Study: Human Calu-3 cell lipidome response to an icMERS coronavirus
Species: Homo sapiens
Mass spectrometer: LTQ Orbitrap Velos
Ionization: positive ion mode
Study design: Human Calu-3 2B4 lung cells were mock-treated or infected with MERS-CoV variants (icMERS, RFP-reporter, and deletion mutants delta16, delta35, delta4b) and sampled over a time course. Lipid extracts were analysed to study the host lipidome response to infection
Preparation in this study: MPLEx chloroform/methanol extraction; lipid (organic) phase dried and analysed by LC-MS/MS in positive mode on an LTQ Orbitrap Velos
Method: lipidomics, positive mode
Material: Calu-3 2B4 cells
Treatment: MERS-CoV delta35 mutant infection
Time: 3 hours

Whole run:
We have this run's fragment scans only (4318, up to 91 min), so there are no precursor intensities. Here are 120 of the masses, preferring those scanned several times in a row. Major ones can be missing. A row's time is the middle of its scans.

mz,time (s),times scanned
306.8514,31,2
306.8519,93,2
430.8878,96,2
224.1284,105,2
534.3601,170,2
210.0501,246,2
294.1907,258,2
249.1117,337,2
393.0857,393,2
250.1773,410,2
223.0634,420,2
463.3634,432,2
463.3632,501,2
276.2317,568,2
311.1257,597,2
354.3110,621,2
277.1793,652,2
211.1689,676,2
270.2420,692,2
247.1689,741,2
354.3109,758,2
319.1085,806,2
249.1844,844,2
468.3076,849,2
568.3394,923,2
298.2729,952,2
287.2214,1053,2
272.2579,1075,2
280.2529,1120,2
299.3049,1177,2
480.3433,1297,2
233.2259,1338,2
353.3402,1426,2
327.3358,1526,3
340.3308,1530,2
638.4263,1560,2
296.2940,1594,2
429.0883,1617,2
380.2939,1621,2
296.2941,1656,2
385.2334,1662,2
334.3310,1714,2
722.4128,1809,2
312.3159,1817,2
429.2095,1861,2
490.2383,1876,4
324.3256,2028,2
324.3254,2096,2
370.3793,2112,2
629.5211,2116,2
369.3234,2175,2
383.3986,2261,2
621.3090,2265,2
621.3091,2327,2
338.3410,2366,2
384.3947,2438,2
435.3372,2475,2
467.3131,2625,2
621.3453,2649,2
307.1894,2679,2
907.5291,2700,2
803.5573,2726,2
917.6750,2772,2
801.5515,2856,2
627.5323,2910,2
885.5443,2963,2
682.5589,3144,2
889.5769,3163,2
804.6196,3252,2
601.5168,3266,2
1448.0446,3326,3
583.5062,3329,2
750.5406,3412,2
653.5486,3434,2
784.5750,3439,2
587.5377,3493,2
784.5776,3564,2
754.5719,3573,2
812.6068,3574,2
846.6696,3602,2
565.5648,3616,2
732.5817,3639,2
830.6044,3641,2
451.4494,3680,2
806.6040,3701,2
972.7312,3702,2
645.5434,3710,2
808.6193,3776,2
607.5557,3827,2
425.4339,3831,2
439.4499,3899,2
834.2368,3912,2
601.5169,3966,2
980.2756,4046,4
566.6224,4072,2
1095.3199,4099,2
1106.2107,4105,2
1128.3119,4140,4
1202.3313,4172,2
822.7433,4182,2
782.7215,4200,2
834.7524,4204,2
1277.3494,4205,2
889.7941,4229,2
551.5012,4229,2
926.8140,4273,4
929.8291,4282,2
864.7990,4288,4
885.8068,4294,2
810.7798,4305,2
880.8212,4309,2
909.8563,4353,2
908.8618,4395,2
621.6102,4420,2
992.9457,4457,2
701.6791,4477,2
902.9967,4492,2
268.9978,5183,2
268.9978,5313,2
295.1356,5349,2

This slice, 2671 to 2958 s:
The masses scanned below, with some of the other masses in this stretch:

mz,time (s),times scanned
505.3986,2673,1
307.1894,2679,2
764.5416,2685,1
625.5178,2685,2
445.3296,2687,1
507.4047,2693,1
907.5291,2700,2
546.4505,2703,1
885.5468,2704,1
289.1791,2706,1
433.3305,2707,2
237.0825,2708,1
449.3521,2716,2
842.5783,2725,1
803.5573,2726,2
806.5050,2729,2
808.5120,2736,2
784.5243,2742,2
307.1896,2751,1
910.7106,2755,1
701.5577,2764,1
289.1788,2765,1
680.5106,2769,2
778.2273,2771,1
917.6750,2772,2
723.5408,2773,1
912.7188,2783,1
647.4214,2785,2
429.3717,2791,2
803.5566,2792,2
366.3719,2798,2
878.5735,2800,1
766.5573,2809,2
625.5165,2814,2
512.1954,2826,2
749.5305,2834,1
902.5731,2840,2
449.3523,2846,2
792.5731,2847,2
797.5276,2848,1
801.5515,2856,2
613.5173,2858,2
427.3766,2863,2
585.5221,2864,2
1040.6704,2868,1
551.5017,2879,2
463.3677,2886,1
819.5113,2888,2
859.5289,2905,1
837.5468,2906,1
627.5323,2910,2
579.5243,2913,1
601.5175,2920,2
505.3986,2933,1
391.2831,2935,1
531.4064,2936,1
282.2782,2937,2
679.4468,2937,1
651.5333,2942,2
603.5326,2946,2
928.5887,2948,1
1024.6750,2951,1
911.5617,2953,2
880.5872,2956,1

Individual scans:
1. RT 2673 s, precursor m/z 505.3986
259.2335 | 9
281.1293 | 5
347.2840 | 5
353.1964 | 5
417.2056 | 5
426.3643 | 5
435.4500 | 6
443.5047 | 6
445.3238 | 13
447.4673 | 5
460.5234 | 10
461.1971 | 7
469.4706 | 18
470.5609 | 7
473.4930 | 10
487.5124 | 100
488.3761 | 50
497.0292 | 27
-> Best ion formula, uncertain: C30H53N2O4+. A better scan would help confirm this.

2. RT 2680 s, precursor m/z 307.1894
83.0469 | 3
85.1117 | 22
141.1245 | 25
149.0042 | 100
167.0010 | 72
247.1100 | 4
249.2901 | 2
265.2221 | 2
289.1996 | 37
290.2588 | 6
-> The ion is C18H27O4+. A better scan would help confirm this. Some main peaks are unassigned, so the spectrum may be mixed.

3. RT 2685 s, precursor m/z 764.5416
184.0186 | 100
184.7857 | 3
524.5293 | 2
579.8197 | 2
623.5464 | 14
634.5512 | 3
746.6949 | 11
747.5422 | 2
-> Best ion formula, uncertain: C40H79NO10P+. Some main peaks are unassigned, so the spectrum may be mixed.

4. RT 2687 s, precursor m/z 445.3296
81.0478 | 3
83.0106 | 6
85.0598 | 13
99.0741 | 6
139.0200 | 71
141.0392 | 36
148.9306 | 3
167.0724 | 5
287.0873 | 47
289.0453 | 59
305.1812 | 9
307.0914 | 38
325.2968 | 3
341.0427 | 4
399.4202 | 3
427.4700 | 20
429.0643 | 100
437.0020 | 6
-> Best ion formula, uncertain: C28H45O4+. A better scan would help confirm this. Some main peaks are unassigned, so the spectrum may be mixed.

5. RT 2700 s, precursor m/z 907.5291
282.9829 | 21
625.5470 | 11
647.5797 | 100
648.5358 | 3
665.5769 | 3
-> The ion is C47H81NaO13P+. A better scan would help confirm this.

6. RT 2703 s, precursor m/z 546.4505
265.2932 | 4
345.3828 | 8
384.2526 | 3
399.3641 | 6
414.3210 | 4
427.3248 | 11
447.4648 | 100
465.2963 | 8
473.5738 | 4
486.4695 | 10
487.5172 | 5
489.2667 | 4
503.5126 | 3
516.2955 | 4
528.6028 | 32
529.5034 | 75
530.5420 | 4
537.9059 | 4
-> The ion is C34H60NO4+. A better scan would help confirm this. Some main peaks are unassigned, so the spectrum may be mixed.

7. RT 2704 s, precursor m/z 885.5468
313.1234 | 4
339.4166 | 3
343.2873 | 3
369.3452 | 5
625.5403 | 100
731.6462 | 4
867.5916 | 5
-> Likely the lipid PI 38:5 (C47H81O13P, [M+H]+). A better scan would help confirm this.
Peaks: 625.5403: C38H73O6+

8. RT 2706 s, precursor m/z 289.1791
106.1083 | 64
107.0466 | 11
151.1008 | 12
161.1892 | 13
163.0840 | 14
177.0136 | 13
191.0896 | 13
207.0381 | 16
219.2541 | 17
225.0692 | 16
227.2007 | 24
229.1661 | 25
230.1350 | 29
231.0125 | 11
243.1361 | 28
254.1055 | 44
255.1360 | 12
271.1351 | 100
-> Best ion formula, uncertain: C18H25O3+. A better scan would help confirm this. Some main peaks are unassigned, so the spectrum may be mixed.

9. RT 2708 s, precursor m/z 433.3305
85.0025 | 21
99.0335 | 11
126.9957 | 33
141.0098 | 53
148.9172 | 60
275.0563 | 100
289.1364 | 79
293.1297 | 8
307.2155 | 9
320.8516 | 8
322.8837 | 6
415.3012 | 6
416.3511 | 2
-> Best ion formula, uncertain: C27H45O4+. A better scan would help confirm this. Some main peaks are unassigned, so the spectrum may be mixed.

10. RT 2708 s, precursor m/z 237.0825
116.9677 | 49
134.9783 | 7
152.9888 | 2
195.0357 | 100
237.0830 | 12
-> Reads as inorganic or metal-containing ion.

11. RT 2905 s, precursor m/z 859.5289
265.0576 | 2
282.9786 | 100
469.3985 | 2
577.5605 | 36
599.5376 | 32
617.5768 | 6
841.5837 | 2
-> Best ion formula, uncertain: C43H81NaO13P+. A better scan would help confirm this.

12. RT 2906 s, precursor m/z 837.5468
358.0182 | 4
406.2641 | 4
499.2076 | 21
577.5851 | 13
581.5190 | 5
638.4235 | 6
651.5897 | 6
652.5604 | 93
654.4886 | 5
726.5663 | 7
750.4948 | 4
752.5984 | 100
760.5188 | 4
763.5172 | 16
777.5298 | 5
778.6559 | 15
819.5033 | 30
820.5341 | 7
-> Best ion formula, uncertain: C43H82O13P+. Another ion of the same compound would help confirm this. Some main peaks are unassigned, so the spectrum may be mixed.

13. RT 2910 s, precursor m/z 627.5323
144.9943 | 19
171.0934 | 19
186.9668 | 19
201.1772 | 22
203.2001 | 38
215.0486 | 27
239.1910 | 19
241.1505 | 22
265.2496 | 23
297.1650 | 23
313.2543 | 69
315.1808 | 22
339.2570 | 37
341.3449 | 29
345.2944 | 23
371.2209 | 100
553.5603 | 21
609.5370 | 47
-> The ion is C41H71O4+. A better scan would help confirm this.

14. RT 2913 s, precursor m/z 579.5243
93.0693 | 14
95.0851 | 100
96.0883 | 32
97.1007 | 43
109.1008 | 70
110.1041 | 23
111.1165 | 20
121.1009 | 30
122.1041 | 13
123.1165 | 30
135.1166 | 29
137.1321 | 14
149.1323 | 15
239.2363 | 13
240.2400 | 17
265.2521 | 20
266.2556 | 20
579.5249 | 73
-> Low-mass fragments fit 149.1323 C11H17+, 137.1321 C10H17+, 135.1166 C10H15+, 123.1165 C9H15+, 121.1009 C9H13+, 111.1165 C8H15+, 109.1008 C8H13+, 97.1007 C7H13+, 95.0851 C7H11+, 93.0693 C7H9+. Candidate ion formulas, none certain: C39H67N2O+, score 0.09. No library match.

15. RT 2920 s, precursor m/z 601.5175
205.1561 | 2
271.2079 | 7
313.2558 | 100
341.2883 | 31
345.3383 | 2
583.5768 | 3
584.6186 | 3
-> The ion is C39H69O4+. A better scan would help confirm this. Some main peaks are unassigned, so the spectrum may be mixed.

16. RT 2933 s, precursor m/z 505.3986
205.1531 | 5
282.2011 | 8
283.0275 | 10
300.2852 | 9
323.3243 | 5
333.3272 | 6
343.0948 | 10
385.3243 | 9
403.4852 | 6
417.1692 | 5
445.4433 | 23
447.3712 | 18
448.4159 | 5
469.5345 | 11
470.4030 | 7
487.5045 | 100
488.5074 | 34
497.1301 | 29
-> Reads as siloxane background ion. A better scan would help confirm this.

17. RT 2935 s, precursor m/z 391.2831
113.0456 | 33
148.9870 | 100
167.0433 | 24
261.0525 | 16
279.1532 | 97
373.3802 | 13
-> Best ion formula, uncertain: C24H39O4+. Some main peaks are unassigned, so the spectrum may be mixed.

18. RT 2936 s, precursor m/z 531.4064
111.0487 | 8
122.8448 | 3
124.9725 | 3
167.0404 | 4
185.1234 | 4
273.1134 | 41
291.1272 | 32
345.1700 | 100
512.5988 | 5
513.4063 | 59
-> Best ion formula, uncertain: C30H59O5S+. A better scan would help confirm this. Some main peaks are unassigned, so the spectrum may be mixed.

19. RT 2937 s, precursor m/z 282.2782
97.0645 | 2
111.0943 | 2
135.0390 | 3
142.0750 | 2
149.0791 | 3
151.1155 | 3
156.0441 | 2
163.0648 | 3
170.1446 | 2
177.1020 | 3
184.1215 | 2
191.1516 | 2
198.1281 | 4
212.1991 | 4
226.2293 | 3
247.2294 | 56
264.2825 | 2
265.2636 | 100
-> The ion is C18H36NO+. A better scan would help confirm this. Some main peaks are unassigned, so the spectrum may be mixed.

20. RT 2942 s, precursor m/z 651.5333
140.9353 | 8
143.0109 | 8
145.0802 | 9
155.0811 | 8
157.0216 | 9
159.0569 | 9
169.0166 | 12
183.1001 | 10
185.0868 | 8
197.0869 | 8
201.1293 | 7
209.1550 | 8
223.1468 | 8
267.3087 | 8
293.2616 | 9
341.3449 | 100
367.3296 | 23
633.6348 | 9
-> The ion is C43H71O4+. A better scan would help confirm this. Some main peaks are unassigned, so the spectrum may be mixed.

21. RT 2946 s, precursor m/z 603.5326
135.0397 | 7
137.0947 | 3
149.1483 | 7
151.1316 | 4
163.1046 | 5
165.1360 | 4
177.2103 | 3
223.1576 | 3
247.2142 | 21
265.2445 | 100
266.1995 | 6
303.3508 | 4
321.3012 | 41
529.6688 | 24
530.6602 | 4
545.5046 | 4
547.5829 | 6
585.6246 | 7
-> The ion is C39H71O4+. A better scan would help confirm this.

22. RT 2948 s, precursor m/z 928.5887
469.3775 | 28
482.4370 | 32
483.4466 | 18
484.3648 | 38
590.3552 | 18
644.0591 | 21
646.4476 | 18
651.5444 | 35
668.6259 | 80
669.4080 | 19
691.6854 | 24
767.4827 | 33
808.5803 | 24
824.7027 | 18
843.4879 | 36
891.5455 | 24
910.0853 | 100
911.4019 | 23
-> Best ion formula, uncertain: C49H87NO13P+.

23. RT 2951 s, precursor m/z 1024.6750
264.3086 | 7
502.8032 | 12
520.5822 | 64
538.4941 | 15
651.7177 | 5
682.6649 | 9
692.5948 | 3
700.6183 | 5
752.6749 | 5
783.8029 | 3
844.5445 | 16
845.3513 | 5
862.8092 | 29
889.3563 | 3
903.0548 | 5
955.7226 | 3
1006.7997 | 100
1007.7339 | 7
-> Best ion formula, uncertain: C52H98NO18+. A better scan would help confirm this. Some main peaks are unassigned, so the spectrum may be mixed.

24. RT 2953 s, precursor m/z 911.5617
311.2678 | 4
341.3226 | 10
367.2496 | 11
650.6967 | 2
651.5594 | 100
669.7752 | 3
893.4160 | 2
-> Likely the lipid PI 38:3 (C47H85O13P, [M+Na]+). A better scan would help confirm this.

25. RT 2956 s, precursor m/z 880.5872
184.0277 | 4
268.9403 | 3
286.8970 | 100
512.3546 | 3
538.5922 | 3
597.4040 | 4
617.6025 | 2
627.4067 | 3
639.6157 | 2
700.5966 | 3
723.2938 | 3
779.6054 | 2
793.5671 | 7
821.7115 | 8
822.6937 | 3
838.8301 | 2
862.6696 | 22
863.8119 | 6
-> Best ion formula, uncertain: C45H87NO13P+. Another ion of the same compound would help confirm this. Some main peaks are unassigned, so the spectrum may be mixed.

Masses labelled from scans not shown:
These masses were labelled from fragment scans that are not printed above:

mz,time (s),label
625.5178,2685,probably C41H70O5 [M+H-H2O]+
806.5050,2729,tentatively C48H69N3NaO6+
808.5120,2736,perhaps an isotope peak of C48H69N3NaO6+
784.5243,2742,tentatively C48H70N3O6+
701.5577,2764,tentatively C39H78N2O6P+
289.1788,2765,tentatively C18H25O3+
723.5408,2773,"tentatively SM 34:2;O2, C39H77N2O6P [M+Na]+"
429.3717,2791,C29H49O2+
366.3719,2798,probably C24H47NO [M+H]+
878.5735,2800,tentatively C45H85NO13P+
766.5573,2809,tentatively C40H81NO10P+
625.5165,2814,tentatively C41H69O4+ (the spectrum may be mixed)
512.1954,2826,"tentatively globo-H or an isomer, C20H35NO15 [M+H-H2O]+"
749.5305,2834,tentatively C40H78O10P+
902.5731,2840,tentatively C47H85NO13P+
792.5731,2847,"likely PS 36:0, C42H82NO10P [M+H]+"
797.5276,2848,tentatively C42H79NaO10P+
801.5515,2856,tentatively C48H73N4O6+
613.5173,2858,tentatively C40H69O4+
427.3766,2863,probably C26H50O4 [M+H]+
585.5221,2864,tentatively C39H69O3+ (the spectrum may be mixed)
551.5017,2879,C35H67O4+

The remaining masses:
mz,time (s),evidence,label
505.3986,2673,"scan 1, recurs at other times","tentatively C30H53N2O4+ (perhaps background, or a peak's tail)"
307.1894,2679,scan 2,probably C18H27O4+ (the spectrum may be mixed)
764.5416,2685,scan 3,tentatively C40H79NO10P+ (the spectrum may be mixed)
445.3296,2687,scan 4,tentatively C28H45O4+ (the spectrum may be mixed)
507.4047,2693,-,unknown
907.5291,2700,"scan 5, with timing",probably [M+Na]+ of the molecule that gives 885.5468 (likely PI 38:5)
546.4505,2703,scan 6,probably C34H60NO4+ (the spectrum may be mixed)
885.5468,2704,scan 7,"likely PI 38:5, C47H81O13P [M+H]+"
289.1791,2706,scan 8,tentatively C18H25O3+ (the spectrum may be mixed)
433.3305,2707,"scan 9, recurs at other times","tentatively C27H45O4+ (the spectrum may be mixed) (perhaps background, or a peak's tail)"
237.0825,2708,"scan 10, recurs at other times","probably an inorganic or metal-containing ion (perhaps background, or a peak's tail)"
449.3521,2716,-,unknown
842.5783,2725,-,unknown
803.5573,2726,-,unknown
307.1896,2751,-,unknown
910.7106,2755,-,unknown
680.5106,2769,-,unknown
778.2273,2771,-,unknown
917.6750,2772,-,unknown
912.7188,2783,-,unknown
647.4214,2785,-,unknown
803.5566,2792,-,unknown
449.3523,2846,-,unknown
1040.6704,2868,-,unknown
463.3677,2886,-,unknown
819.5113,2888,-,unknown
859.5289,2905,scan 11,tentatively C43H81NaO13P+
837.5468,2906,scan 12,tentatively C43H82O13P+ (the spectrum may be mixed)
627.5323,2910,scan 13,probably C41H71O4+
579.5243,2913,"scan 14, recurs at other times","unknown (perhaps background, or a peak's tail)"
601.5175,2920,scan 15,probably C39H69O4+ (the spectrum may be mixed)
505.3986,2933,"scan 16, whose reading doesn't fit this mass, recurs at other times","unknown (perhaps background, or a peak's tail)"
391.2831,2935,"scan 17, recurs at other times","tentatively C24H39O4+ (the spectrum may be mixed) (perhaps background, or a peak's tail)"
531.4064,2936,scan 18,tentatively C30H59O5S+ (the spectrum may be mixed)
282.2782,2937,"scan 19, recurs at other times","probably C18H36NO+ (the spectrum may be mixed) (perhaps background, or a peak's tail)"
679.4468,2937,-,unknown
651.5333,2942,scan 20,probably C43H71O4+ (the spectrum may be mixed)
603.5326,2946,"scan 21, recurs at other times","probably C39H71O4+ (perhaps background, or a peak's tail)"
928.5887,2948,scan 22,tentatively C49H87NO13P+
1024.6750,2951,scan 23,tentatively C52H98NO18+ (the spectrum may be mixed)
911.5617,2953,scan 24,"likely PI 38:3, C47H85O13P [M+Na]+"
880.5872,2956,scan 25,tentatively C45H87NO13P+ (the spectrum may be mixed)

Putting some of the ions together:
- At 2704 s, 2 masses probably come from one molecule, likely PI 38:5 (C47H81O13P): 885.5468 [M+H]+ and 907.5291 [M+Na]+.